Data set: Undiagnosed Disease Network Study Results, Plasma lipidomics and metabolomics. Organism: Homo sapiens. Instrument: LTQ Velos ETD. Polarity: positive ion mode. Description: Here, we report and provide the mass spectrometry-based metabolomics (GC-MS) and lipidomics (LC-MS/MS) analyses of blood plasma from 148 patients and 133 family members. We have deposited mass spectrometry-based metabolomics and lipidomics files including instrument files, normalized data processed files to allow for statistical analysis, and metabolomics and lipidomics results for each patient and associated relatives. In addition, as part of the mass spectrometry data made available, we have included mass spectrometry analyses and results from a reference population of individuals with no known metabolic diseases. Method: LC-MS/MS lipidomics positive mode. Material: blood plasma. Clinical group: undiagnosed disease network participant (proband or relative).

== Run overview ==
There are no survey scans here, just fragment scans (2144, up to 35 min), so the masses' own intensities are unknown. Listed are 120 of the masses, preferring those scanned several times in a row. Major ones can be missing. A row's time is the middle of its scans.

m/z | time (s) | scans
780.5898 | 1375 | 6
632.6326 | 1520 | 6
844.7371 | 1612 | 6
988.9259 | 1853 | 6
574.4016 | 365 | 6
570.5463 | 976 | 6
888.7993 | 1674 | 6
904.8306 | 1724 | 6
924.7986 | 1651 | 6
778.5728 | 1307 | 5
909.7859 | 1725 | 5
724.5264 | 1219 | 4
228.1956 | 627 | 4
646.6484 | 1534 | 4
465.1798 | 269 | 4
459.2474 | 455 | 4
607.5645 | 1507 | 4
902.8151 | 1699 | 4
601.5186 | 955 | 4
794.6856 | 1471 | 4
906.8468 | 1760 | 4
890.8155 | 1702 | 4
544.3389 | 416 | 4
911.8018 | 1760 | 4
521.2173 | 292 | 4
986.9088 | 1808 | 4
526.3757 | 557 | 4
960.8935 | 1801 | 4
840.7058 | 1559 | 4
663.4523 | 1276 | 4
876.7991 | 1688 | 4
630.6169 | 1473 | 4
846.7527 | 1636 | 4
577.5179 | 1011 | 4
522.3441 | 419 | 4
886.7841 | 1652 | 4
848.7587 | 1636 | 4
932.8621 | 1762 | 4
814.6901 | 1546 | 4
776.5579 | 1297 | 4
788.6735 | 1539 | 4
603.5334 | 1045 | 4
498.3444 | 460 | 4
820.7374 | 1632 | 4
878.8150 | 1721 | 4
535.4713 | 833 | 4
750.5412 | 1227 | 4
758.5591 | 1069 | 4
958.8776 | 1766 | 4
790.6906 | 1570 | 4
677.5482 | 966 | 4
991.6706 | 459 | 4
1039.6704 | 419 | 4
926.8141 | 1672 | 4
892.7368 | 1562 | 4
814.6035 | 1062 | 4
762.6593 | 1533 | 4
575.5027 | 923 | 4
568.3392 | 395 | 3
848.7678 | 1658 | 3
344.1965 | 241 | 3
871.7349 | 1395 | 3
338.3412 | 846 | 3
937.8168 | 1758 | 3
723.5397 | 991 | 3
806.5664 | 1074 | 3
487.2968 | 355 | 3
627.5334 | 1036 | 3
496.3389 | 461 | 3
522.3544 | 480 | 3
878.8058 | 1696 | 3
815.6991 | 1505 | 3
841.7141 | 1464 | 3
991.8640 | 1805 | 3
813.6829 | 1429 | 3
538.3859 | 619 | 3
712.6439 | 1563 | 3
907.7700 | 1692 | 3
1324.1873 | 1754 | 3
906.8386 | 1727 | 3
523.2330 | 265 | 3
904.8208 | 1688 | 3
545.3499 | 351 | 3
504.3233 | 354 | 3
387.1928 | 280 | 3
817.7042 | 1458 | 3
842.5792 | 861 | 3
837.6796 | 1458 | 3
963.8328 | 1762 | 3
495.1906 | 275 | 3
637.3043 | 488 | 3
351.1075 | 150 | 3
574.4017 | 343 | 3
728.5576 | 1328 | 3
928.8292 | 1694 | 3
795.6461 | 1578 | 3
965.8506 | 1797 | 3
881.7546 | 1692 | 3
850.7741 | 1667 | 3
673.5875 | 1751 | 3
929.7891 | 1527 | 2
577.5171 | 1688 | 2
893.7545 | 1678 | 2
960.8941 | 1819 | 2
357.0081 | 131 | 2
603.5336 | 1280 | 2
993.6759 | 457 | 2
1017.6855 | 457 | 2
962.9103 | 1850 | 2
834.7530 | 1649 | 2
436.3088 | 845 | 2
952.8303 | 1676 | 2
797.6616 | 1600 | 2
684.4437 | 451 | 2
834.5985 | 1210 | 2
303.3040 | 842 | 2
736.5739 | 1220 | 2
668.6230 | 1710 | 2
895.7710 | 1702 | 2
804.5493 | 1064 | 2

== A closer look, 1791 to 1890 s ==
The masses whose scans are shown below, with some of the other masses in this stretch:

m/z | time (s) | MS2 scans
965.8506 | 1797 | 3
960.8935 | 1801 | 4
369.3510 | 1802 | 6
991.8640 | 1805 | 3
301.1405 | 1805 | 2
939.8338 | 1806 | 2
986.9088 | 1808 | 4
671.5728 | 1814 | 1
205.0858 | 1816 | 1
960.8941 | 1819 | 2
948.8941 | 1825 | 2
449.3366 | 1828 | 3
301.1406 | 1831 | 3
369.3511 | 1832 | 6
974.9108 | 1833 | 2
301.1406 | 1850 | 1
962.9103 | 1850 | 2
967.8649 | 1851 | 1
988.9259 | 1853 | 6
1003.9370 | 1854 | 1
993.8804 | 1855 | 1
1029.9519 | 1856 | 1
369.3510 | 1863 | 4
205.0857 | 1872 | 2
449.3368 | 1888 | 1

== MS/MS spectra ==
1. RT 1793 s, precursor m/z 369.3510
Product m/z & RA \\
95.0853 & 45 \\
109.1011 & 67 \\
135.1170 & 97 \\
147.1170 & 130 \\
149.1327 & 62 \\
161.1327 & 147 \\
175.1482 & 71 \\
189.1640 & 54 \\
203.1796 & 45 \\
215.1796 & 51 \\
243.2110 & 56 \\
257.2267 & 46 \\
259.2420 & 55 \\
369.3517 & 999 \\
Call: Composition C27H45+; not identified further. Class: Steroids and steroid derivatives.
Peak formulas, by exact mass: 95.0853: C7H11+; 109.1011: C8H13+; 135.1170: C10H15+; 147.1170: C11H15+; 149.1327: C11H17+; 161.1327: C12H17+; 175.1482: C13H19+; 189.1640: C14H21+; 203.1796: C15H23+; 215.1796: C16H23+; 243.2110: C18H27+; 257.2267: C19H29+; 259.2420: C19H31+; 369.3517: C27H45+ precursor

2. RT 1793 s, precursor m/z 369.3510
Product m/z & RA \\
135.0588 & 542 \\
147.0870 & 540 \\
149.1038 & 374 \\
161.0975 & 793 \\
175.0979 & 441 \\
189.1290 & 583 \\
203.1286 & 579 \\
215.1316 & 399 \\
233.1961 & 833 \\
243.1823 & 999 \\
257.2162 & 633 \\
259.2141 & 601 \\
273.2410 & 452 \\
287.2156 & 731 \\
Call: Composition C27H45+; not identified further. This scan alone may not settle the call. Much of the strong signal is not assigned to this ion.

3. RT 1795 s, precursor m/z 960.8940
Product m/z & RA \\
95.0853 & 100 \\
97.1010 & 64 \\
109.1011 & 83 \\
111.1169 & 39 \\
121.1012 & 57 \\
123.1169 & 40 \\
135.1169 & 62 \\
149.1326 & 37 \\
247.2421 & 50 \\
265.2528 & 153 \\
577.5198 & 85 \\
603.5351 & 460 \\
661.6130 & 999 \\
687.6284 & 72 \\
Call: Lipid: TG 58:2 (C61H114O6, [M+NH4]+).
Peak formulas, by exact mass: 95.0853: C7H11+; 97.1010: C7H13+; 109.1011: C8H13+; 121.1012: C9H13+; 123.1169: C9H15+; 135.1169: C10H15+; 247.2421: C18H31+; 265.2528: C18H33O+; 577.5198: C37H69O4+; 603.5351: C39H71O4+; 661.6130: C43H81O4+; 687.6284: C45H83O4+

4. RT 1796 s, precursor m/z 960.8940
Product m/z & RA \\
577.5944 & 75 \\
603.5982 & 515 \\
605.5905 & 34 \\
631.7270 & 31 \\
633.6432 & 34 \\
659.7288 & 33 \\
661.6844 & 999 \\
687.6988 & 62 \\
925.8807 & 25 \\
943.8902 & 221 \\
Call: Best ion formula, uncertain: C61H118NO6+.
Peak formulas, by exact mass: 661.6844: C45H89O2+; 687.6988: C47H91O2+; 943.8902: C61H117NO5+•

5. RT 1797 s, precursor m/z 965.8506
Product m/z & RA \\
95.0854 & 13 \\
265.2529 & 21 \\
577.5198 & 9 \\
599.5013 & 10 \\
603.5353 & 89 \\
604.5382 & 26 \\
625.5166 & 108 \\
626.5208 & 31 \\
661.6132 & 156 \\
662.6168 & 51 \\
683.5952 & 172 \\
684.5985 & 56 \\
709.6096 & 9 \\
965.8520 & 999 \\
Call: Appears at about the same time as scan 3, and together they fit one molecule, C61H114O6, as [M+NH4]+ there and [M+Na]+ here. So this ion is probably C61H114NaO6+.
Peak formulas, by exact mass: 95.0854: C7H11+; 265.2529: C18H33O+; 577.5198: C37H69O4+; 603.5353: C39H71O4+; 625.5166: C39H70NaO4+; 709.6096: C45H82NaO4+; 965.8520: C61H114NaO6+ precursor

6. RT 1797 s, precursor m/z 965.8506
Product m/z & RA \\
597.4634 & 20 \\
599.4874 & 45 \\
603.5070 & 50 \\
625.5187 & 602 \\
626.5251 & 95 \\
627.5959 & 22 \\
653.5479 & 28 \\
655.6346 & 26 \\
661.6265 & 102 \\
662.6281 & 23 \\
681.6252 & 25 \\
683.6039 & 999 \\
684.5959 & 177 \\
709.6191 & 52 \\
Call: Comes out with scan 3, and the two masses fit one molecule, C61H114O6, as [M+NH4]+ there and [M+Na]+ here. That would make the ion C61H114NaO6+.

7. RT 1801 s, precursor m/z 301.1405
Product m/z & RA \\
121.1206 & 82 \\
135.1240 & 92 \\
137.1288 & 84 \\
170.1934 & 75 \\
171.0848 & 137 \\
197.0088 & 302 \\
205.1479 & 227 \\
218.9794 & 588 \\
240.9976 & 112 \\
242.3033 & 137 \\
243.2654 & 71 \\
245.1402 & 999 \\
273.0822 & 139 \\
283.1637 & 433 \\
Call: Best ion formula, uncertain: C16H22NaO4+. This scan alone may not settle the call.

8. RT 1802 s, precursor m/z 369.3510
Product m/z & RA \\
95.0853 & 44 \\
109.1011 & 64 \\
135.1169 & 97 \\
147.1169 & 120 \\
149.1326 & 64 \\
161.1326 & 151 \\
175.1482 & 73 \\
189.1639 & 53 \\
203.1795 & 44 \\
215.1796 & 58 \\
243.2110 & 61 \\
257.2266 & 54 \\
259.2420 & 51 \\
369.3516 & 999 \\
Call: Composition C27H45+; not identified further. Class: Steroids and steroid derivatives.
Peak formulas, by exact mass: 95.0853: C7H11+; 109.1011: C8H13+; 135.1169: C10H15+; 147.1169: C11H15+; 149.1326: C11H17+; 161.1326: C12H17+; 175.1482: C13H19+; 189.1639: C14H21+; 203.1795: C15H23+; 215.1796: C16H23+; 243.2110: C18H27+; 257.2266: C19H29+; 259.2420: C19H31+; 369.3516: C27H45+ precursor

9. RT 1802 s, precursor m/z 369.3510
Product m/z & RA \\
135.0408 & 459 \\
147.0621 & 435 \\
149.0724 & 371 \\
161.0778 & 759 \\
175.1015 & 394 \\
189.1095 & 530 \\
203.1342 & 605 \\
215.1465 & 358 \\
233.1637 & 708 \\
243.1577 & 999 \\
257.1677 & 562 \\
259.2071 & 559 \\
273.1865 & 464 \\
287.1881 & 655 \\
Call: Composition C27H45+; not identified further. This scan alone may not settle the call. Much of the strong signal is not assigned to this ion.

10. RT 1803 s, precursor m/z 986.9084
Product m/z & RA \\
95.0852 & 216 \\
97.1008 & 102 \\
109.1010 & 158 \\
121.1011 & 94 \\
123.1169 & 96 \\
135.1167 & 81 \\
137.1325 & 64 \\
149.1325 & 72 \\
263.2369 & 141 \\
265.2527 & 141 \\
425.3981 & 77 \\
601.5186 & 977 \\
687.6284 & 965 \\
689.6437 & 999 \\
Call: Lipid: TG 60:3 (C63H116O6, [M+NH4]+).
Peak formulas, by exact mass: 95.0852: C7H11+; 97.1008: C7H13+; 109.1010: C8H13+; 121.1011: C9H13+; 123.1169: C9H15+; 135.1167: C10H15+; 137.1325: C10H17+; 149.1325: C11H17+; 263.2369: C18H31O+; 265.2527: C18H33O+; 425.3981: C27H53O3+; 601.5186: C39H69O4+; 687.6284: C45H83O4+; 689.6437: C45H85O4+

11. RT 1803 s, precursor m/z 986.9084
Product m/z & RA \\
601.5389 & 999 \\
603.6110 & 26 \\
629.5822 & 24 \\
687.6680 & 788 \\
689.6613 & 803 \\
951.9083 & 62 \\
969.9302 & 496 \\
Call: Best ion formula, uncertain: C63H120NO6+.

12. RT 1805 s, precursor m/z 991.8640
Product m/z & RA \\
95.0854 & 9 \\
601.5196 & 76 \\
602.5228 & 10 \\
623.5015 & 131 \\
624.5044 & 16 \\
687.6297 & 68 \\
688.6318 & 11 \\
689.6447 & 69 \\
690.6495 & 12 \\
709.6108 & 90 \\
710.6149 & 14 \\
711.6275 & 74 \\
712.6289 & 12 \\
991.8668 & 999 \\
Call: Comes out with scan 10, and together they fit one molecule, C63H116O6, as [M+NH4]+ there and [M+Na]+ here. That would make the ion C63H116NaO6+.
Peak formulas, by exact mass: 95.0854: C7H11+; 601.5196: C39H69O4+; 623.5015: C39H68NaO4+; 687.6297: C45H83O4+; 991.8668: C63H116NaO6+ precursor

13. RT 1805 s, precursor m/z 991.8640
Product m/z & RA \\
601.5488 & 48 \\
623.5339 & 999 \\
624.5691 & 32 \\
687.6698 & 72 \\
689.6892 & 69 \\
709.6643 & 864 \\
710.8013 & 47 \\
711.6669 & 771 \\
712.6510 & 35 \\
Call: Comes out with scan 10, and together they fit one molecule, C63H116O6, as [M+NH4]+ there and [M+Na]+ here. That would make the ion C63H116NaO6+.

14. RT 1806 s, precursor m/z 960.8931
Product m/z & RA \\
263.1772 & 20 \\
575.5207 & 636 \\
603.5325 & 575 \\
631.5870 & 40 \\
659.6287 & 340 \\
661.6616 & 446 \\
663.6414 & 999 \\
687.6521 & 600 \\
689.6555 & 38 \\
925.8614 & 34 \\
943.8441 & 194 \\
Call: Best ion formula, uncertain: C61H118NO6+.

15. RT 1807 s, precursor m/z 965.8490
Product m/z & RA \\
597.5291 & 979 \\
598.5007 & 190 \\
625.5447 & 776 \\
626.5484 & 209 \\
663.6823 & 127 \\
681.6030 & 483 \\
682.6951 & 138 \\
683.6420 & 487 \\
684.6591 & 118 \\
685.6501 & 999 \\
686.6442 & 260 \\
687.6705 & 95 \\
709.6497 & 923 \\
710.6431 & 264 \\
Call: Appears at about the same time as scan 3, and together they fit one molecule, C61H114O6, as [M+NH4]+ there and [M+Na]+ here. That would make the ion C61H114NaO6+.
Peak formulas, by exact mass: 663.6823: C48H87+; 685.6501: C46H85O3+

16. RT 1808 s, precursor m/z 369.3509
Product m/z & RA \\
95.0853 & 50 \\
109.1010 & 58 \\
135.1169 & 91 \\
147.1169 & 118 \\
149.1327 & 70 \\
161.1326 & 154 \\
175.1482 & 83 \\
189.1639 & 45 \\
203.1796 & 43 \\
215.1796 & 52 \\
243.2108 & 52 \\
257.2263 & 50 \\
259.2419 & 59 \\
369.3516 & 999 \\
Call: Composition C27H45+; not identified further. Class: Steroids and steroid derivatives.
Peak formulas, by exact mass: 95.0853: C7H11+; 109.1010: C8H13+; 135.1169: C10H15+; 147.1169: C11H15+; 149.1327: C11H17+; 161.1326: C12H17+; 175.1482: C13H19+; 189.1639: C14H21+; 203.1796: C15H23+; 215.1796: C16H23+; 243.2108: C18H27+; 257.2263: C19H29+; 259.2419: C19H31+; 369.3516: C27H45+ precursor

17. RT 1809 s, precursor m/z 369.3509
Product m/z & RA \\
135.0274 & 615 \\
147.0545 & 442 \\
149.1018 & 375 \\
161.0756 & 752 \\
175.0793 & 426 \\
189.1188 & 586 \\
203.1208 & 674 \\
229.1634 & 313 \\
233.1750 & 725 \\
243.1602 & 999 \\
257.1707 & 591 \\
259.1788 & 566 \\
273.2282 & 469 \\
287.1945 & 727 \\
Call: Best ion formula, uncertain: C27H45+. This scan alone may not settle the call. Much of the strong signal is not assigned to this ion.

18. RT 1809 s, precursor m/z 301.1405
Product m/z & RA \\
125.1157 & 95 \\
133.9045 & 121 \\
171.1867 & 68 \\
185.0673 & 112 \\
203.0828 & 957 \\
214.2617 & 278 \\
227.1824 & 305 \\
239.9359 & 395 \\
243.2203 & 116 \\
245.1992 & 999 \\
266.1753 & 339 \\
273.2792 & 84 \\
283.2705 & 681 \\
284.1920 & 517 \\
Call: Best ion formula, uncertain: C16H22NaO4+. This scan alone may not settle the call.

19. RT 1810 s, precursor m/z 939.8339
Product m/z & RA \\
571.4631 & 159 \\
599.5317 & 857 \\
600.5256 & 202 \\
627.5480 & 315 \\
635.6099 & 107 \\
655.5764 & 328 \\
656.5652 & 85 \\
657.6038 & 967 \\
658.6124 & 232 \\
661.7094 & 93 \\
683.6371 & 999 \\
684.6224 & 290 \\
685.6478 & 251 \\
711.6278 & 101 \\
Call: Best ion formula, uncertain: C61H111O6+. This scan alone may not settle the call.

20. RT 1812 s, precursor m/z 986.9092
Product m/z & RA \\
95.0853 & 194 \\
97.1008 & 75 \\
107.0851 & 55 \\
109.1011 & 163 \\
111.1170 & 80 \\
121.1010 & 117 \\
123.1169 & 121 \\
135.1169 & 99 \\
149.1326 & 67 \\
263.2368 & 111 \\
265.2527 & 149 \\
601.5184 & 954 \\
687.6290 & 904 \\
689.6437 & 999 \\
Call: Lipid: TG 60:3 (C63H116O6, [M+NH4]+). Only the total of carbons and double bonds is known.
Peak formulas, by exact mass: 95.0853: C7H11+; 97.1008: C7H13+; 107.0851: C8H11+; 109.1011: C8H13+; 111.1170: C8H15+; 121.1010: C9H13+; 123.1169: C9H15+; 135.1169: C10H15+; 149.1326: C11H17+; 263.2368: C18H31O+; 265.2527: C18H33O+; 601.5184: C39H69O4+; 687.6290: C45H83O4+; 689.6437: C45H85O4+

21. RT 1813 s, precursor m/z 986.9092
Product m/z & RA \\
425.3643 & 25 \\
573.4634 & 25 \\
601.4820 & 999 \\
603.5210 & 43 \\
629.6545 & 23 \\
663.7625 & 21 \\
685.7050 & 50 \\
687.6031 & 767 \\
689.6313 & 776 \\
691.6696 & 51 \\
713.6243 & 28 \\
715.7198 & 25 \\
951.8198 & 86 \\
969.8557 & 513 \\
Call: Best ion formula, uncertain: C63H120NO6+. This scan alone may not settle the call. Much of the strong signal is not assigned to this ion.

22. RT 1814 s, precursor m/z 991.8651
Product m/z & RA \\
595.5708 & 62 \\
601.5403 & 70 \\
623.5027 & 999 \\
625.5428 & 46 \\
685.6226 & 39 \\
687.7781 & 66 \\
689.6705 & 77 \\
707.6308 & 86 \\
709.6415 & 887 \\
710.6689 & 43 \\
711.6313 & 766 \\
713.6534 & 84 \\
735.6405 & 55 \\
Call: Appears at about the same time as scan 10, and together they fit one molecule, C63H116O6, as [M+NH4]+ there and [M+Na]+ here. That would make the ion C63H116NaO6+.
Peak formulas, by exact mass: 601.5403: C36H73O6+; 623.5027: C39H68NaO4+; 711.6313: C47H83O4+

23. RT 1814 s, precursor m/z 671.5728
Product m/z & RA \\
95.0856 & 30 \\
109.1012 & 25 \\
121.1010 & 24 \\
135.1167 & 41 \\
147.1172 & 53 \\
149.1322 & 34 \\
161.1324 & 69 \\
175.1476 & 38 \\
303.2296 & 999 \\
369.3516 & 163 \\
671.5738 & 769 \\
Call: Tentatively the lipid CE 18:2 (C45H76O2, [M+Na]+).
Peak formulas, by exact mass: 135.1167: C10H15+; 147.1172: C11H15+; 161.1324: C12H17+; 303.2296: C18H32NaO2+; 369.3516: C27H45+; 671.5738: C45H76NaO2+ precursor

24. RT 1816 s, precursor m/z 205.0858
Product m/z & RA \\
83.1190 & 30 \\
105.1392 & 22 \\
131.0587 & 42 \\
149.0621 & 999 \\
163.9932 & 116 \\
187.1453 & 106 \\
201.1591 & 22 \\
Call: Best ion formula, uncertain: C12H13O3+. This scan alone may not settle the call. Much of the strong signal is not assigned to this ion.

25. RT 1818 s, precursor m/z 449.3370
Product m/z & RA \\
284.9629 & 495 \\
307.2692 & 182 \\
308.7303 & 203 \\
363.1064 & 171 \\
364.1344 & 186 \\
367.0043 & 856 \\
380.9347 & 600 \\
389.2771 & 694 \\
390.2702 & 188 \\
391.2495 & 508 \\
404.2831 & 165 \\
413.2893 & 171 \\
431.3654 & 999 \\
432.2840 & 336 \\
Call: Best ion formula, uncertain: C26H45N2O4+. This scan alone may not settle the call. Much of the strong signal is not assigned to this ion.

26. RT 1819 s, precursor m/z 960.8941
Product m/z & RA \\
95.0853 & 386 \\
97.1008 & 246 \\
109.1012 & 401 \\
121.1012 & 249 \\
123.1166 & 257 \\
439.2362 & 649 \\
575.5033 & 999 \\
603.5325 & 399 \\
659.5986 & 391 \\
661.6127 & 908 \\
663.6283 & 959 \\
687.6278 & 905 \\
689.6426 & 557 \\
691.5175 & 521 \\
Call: Composition C61H118NO6+; not identified further. Class: Glycerolipids.
Peak formulas, by exact mass: 95.0853: C7H11+; 97.1008: C7H13+; 109.1012: C8H13+; 121.1012: C9H13+; 123.1166: C9H15+; 575.5033: C37H67O4+; 603.5325: C39H71O4+; 659.5986: C43H79O4+; 661.6127: C43H81O4+; 663.6283: C43H83O4+; 687.6278: C45H83O4+; 689.6426: C45H85O4+

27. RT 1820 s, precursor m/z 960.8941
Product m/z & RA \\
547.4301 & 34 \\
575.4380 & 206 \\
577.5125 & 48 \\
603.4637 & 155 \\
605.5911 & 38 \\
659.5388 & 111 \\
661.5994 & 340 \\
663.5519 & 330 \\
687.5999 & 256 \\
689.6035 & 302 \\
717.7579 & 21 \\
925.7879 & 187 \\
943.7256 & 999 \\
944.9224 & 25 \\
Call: Composition C61H118NO6+; not identified further. Much of the strong signal is not assigned to this ion.

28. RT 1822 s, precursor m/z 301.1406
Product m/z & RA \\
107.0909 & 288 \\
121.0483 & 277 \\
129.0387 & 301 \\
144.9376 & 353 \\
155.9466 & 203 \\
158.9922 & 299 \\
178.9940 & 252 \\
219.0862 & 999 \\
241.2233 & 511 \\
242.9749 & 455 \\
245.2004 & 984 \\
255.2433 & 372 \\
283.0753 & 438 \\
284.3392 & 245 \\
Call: Best ion formula, uncertain: C16H22NaO4+. This scan alone may not settle the call.

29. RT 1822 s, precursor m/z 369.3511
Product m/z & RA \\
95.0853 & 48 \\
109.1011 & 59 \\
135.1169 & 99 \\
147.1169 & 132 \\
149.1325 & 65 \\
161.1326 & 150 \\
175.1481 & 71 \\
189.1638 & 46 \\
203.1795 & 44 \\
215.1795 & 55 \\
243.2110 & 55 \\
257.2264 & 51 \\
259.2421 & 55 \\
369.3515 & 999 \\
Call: Composition C27H45+; not identified further. Class: Steroids and steroid derivatives.
Peak formulas, by exact mass: 95.0853: C7H11+; 109.1011: C8H13+; 135.1169: C10H15+; 147.1169: C11H15+; 149.1325: C11H17+; 161.1326: C12H17+; 175.1481: C13H19+; 189.1638: C14H21+; 203.1795: C15H23+; 215.1795: C16H23+; 243.2110: C18H27+; 257.2264: C19H29+; 259.2421: C19H31+; 369.3515: C27H45+ precursor

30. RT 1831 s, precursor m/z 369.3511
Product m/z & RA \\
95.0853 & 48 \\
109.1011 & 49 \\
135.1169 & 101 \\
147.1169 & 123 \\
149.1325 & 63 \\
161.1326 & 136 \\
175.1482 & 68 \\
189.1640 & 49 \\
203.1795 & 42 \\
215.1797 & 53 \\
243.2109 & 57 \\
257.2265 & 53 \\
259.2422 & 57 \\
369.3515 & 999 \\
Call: Composition C27H45+; not identified further. Class: Steroids and steroid derivatives.
Peak formulas, by exact mass: 95.0853: C7H11+; 109.1011: C8H13+; 135.1169: C10H15+; 147.1169: C11H15+; 149.1325: C11H17+; 161.1326: C12H17+; 175.1482: C13H19+; 189.1640: C14H21+; 203.1795: C15H23+; 215.1797: C16H23+; 243.2109: C18H27+; 257.2265: C19H29+; 259.2422: C19H31+; 369.3515: C27H45+ precursor

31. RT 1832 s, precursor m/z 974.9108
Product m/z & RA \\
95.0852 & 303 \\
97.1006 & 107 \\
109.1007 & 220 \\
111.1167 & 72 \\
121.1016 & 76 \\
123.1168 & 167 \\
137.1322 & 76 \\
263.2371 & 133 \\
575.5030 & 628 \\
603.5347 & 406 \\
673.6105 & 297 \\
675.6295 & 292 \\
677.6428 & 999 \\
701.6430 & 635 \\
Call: triacylglycerol; TG 59:2; C62H116O6; [M+NH4]+.
Peak formulas, by exact mass: 95.0852: C7H11+; 97.1006: C7H13+; 109.1007: C8H13+; 111.1167: C8H15+; 121.1016: C9H13+; 123.1168: C9H15+; 137.1322: C10H17+; 263.2371: C18H31O+; 575.5030: C37H67O4+; 603.5347: C39H71O4+; 673.6105: C44H81O4+; 675.6295: C44H83O4+; 677.6428: C44H85O4+; 701.6430: C46H85O4+

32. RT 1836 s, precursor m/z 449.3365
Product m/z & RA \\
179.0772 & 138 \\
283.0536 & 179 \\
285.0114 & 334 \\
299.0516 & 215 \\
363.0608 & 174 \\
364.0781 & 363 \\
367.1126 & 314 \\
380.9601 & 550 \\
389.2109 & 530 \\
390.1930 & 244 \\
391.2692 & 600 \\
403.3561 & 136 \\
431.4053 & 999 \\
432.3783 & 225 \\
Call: Best ion formula, uncertain: C26H45N2O4+. This scan alone may not settle the call. Much of the strong signal is not assigned to this ion.

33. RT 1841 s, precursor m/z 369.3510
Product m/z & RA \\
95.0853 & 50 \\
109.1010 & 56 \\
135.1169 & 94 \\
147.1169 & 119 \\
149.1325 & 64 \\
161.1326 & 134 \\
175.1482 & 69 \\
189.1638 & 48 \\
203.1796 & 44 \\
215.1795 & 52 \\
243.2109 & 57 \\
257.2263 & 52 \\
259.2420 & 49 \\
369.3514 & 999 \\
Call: Composition C27H45+; not identified further. Class: Steroids and steroid derivatives.
Peak formulas, by exact mass: 95.0853: C7H11+; 109.1010: C8H13+; 135.1169: C10H15+; 147.1169: C11H15+; 149.1325: C11H17+; 161.1326: C12H17+; 175.1482: C13H19+; 189.1638: C14H21+; 203.1796: C15H23+; 215.1795: C16H23+; 243.2109: C18H27+; 257.2263: C19H29+; 259.2420: C19H31+; 369.3514: C27H45+ precursor

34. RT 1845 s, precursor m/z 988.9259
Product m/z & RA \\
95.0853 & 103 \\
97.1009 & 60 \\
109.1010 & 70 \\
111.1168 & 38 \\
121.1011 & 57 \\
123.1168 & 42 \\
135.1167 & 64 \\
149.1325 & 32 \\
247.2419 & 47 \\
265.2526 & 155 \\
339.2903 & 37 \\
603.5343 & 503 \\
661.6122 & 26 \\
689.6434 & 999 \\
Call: Lipid: TG 60:2 (C63H118O6, [M+NH4]+).
Peak formulas, by exact mass: 95.0853: C7H11+; 97.1009: C7H13+; 109.1010: C8H13+; 121.1011: C9H13+; 123.1168: C9H15+; 135.1167: C10H15+; 247.2419: C18H31+; 265.2526: C18H33O+; 603.5343: C39H71O4+; 689.6434: C45H85O4+

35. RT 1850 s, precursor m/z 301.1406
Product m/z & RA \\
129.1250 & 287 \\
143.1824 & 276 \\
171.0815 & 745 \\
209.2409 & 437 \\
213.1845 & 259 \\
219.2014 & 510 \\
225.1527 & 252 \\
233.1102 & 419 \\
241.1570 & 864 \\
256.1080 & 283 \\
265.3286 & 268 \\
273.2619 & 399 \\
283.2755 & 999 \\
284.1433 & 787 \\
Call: Composition C16H22NaO4+; not identified further. This scan alone may not settle the call.

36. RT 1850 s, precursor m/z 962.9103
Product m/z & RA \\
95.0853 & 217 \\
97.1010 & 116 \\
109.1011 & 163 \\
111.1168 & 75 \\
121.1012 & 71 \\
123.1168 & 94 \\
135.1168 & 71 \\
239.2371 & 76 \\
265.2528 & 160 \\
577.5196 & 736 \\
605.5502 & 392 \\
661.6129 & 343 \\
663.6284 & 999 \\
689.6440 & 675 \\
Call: [M+NH4]+ of TG 58:1, C61H116O6 (rule-based lipid annotation).
Peak formulas, by exact mass: 95.0853: C7H11+; 97.1010: C7H13+; 109.1011: C8H13+; 111.1168: C8H15+; 121.1012: C9H13+; 123.1168: C9H15+; 135.1168: C10H15+; 239.2371: C16H31O+; 265.2528: C18H33O+; 577.5196: C37H69O4+; 605.5502: C39H73O4+; 661.6129: C43H81O4+; 663.6284: C43H83O4+; 689.6440: C45H85O4+

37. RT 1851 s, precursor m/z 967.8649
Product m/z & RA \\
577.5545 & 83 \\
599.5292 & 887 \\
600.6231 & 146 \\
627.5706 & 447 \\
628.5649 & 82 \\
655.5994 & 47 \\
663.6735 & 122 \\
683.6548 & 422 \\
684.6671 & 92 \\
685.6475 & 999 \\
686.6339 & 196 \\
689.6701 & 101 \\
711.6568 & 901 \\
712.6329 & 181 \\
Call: Elutes with scan 36, and together they fit one molecule, C61H116O6, as [M+NH4]+ there and [M+Na]+ here. Without that clue: Best ion formula, uncertain: C63H115O6+. This scan alone may not settle the call.

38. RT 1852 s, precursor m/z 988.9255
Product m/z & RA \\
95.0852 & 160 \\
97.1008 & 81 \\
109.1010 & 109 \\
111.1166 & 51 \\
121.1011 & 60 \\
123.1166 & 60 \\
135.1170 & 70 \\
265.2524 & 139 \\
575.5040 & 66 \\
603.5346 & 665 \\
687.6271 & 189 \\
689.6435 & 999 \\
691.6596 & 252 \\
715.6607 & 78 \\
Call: [M+NH4]+ of TG 60:2, C63H118O6 (rule-based lipid annotation).
Peak formulas, by exact mass: 95.0852: C7H11+; 97.1008: C7H13+; 109.1010: C8H13+; 111.1166: C8H15+; 121.1011: C9H13+; 123.1166: C9H15+; 135.1170: C10H15+; 265.2524: C18H33O+; 575.5040: C37H67O4+; 603.5346: C39H71O4+; 687.6271: C45H83O4+; 689.6435: C45H85O4+; 691.6596: C45H87O4+; 715.6607: C47H87O4+

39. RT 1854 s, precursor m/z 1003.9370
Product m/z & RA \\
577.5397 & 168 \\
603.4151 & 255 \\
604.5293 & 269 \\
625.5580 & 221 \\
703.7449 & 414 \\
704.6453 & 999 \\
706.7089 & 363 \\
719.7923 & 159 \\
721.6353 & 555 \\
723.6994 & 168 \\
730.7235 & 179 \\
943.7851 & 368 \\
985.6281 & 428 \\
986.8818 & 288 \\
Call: Best ion formula, uncertain: C63H123N2O6+. This ion alone may not settle the call.
Peak formulas, by exact mass: 604.5293: C38H70NO4+; 703.7449: C47H95N2O+; 704.6453: C44H84N2O4+•; 706.7089: C46H92NO3+; 721.6353: C45H85O6+; 723.6994: C45H91N2O4+

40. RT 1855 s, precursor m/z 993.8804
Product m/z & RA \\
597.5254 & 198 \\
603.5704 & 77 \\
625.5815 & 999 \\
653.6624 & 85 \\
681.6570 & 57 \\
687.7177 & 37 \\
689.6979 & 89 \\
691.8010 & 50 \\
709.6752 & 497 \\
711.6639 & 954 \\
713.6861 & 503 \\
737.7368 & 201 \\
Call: Elutes with scan 34, and together they fit one molecule, C63H118O6, as [M+NH4]+ there and [M+Na]+ here. That would make the ion C63H118NaO6+.

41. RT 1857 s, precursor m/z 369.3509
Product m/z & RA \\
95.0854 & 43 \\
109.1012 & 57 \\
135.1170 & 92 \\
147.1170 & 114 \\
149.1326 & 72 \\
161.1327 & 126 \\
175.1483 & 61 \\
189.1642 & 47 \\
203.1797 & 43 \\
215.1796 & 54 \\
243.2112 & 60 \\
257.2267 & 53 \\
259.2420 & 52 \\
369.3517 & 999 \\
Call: Composition C27H45+; not identified further. Class: Steroids and steroid derivatives.
Peak formulas, by exact mass: 95.0854: C7H11+; 109.1012: C8H13+; 135.1170: C10H15+; 147.1170: C11H15+; 149.1326: C11H17+; 161.1327: C12H17+; 175.1483: C13H19+; 189.1642: C14H21+; 203.1797: C15H23+; 215.1796: C16H23+; 243.2112: C18H27+; 257.2267: C19H29+; 259.2420: C19H31+; 369.3517: C27H45+ precursor

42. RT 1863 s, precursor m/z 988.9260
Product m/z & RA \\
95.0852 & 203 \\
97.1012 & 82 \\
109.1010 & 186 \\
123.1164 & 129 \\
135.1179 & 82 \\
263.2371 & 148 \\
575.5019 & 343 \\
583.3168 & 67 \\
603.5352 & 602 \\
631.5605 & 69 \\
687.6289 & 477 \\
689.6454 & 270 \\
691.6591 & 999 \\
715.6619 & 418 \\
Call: triacylglycerol; TG 60:2; C63H118O6; [M+NH4]+.
Peak formulas, by exact mass: 95.0852: C7H11+; 97.1012: C7H13+; 109.1010: C8H13+; 123.1164: C9H15+; 263.2371: C18H31O+; 575.5019: C37H67O4+; 603.5352: C39H71O4+; 687.6289: C45H83O4+; 689.6454: C45H85O4+; 691.6591: C45H87O4+; 715.6619: C47H87O4+

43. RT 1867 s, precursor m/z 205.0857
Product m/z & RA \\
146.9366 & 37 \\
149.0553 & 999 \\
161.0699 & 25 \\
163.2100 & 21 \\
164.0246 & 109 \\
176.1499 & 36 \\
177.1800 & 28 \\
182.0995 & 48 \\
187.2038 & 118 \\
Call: Best ion formula, uncertain: C12H13O3+. This scan alone may not settle the call. Much of the strong signal is not assigned to this ion.

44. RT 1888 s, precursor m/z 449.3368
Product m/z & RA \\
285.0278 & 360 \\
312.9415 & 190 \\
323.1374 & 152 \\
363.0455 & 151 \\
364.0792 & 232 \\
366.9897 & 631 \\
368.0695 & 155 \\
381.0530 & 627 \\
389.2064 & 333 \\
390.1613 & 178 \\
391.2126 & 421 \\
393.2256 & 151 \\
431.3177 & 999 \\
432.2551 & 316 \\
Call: Best ion formula, uncertain: C26H45N2O4+. This scan alone may not settle the call. Much of the strong signal is not assigned to this ion.

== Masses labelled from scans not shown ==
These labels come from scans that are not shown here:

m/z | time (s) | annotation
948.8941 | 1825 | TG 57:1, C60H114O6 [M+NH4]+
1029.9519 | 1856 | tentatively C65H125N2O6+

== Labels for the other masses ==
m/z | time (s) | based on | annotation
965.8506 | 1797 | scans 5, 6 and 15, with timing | probably [M+Na]+ of the molecule that gives 960.8935 (TG 58:2)
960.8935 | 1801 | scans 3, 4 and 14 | TG 58:2, C61H114O6 [M+NH4]+
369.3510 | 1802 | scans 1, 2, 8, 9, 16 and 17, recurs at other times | C27H45+ (perhaps background, or a peak's tail)
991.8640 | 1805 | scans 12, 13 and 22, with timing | probably [M+Na]+ of the molecule that gives 986.9088 (TG 60:3)
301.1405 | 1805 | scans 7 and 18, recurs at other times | tentatively C16H22NaO4+ (perhaps background, or a peak's tail)
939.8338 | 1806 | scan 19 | tentatively C61H111O6+
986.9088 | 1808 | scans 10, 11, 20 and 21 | TG 60:3, C63H116O6 [M+NH4]+
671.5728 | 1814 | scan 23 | tentatively CE 18:2, C45H76O2 [M+Na]+
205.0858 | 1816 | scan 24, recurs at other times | tentatively C12H13O3+ (the spectrum may be mixed) (perhaps background, or a peak's tail)
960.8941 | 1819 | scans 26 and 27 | C61H118NO6+
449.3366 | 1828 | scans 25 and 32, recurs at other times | tentatively C26H45N2O4+ (the spectrum may be mixed) (perhaps background, or a peak's tail)
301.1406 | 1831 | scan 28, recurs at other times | tentatively C16H22NaO4+ (perhaps background, or a peak's tail)
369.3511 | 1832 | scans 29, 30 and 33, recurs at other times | C27H45+ (perhaps background, or a peak's tail)
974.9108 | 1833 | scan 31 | TG 59:2, C62H116O6 [M+NH4]+
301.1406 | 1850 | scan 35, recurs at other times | probably C16H22NaO4+ (perhaps background, or a peak's tail)
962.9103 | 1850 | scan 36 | TG 58:1, C61H116O6 [M+NH4]+
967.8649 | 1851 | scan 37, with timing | tentatively C63H115O6+, though it may just be [M+Na]+ of the molecule that gives 962.9103 (TG 58:1)
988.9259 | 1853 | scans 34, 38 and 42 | TG 60:2, C63H118O6 [M+NH4]+
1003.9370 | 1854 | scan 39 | tentatively C63H123N2O6+
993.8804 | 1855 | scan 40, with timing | probably [M+Na]+ of the molecule that gives 988.9259 (TG 60:2)
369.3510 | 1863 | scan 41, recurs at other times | C27H45+ (perhaps background, or a peak's tail)
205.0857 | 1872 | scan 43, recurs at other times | tentatively C12H13O3+ (the spectrum may be mixed) (perhaps background, or a peak's tail)
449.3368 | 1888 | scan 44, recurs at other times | tentatively C26H45N2O4+ (the spectrum may be mixed) (perhaps background, or a peak's tail)

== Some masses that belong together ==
- At 1801 s, 2 masses probably come from one molecule, TG 58:2 (C61H114O6): 960.8935 [M+NH4]+ and 965.8506 [M+Na]+.
- At 1808 s, 2 masses probably come from one molecule, TG 60:3 (C63H116O6): 986.9088 [M+NH4]+ and 991.8640 [M+Na]+.
- At 1853 s, 2 masses probably come from one molecule, TG 60:2 (C63H118O6): 988.9259 [M+NH4]+ and 993.8804 [M+Na]+.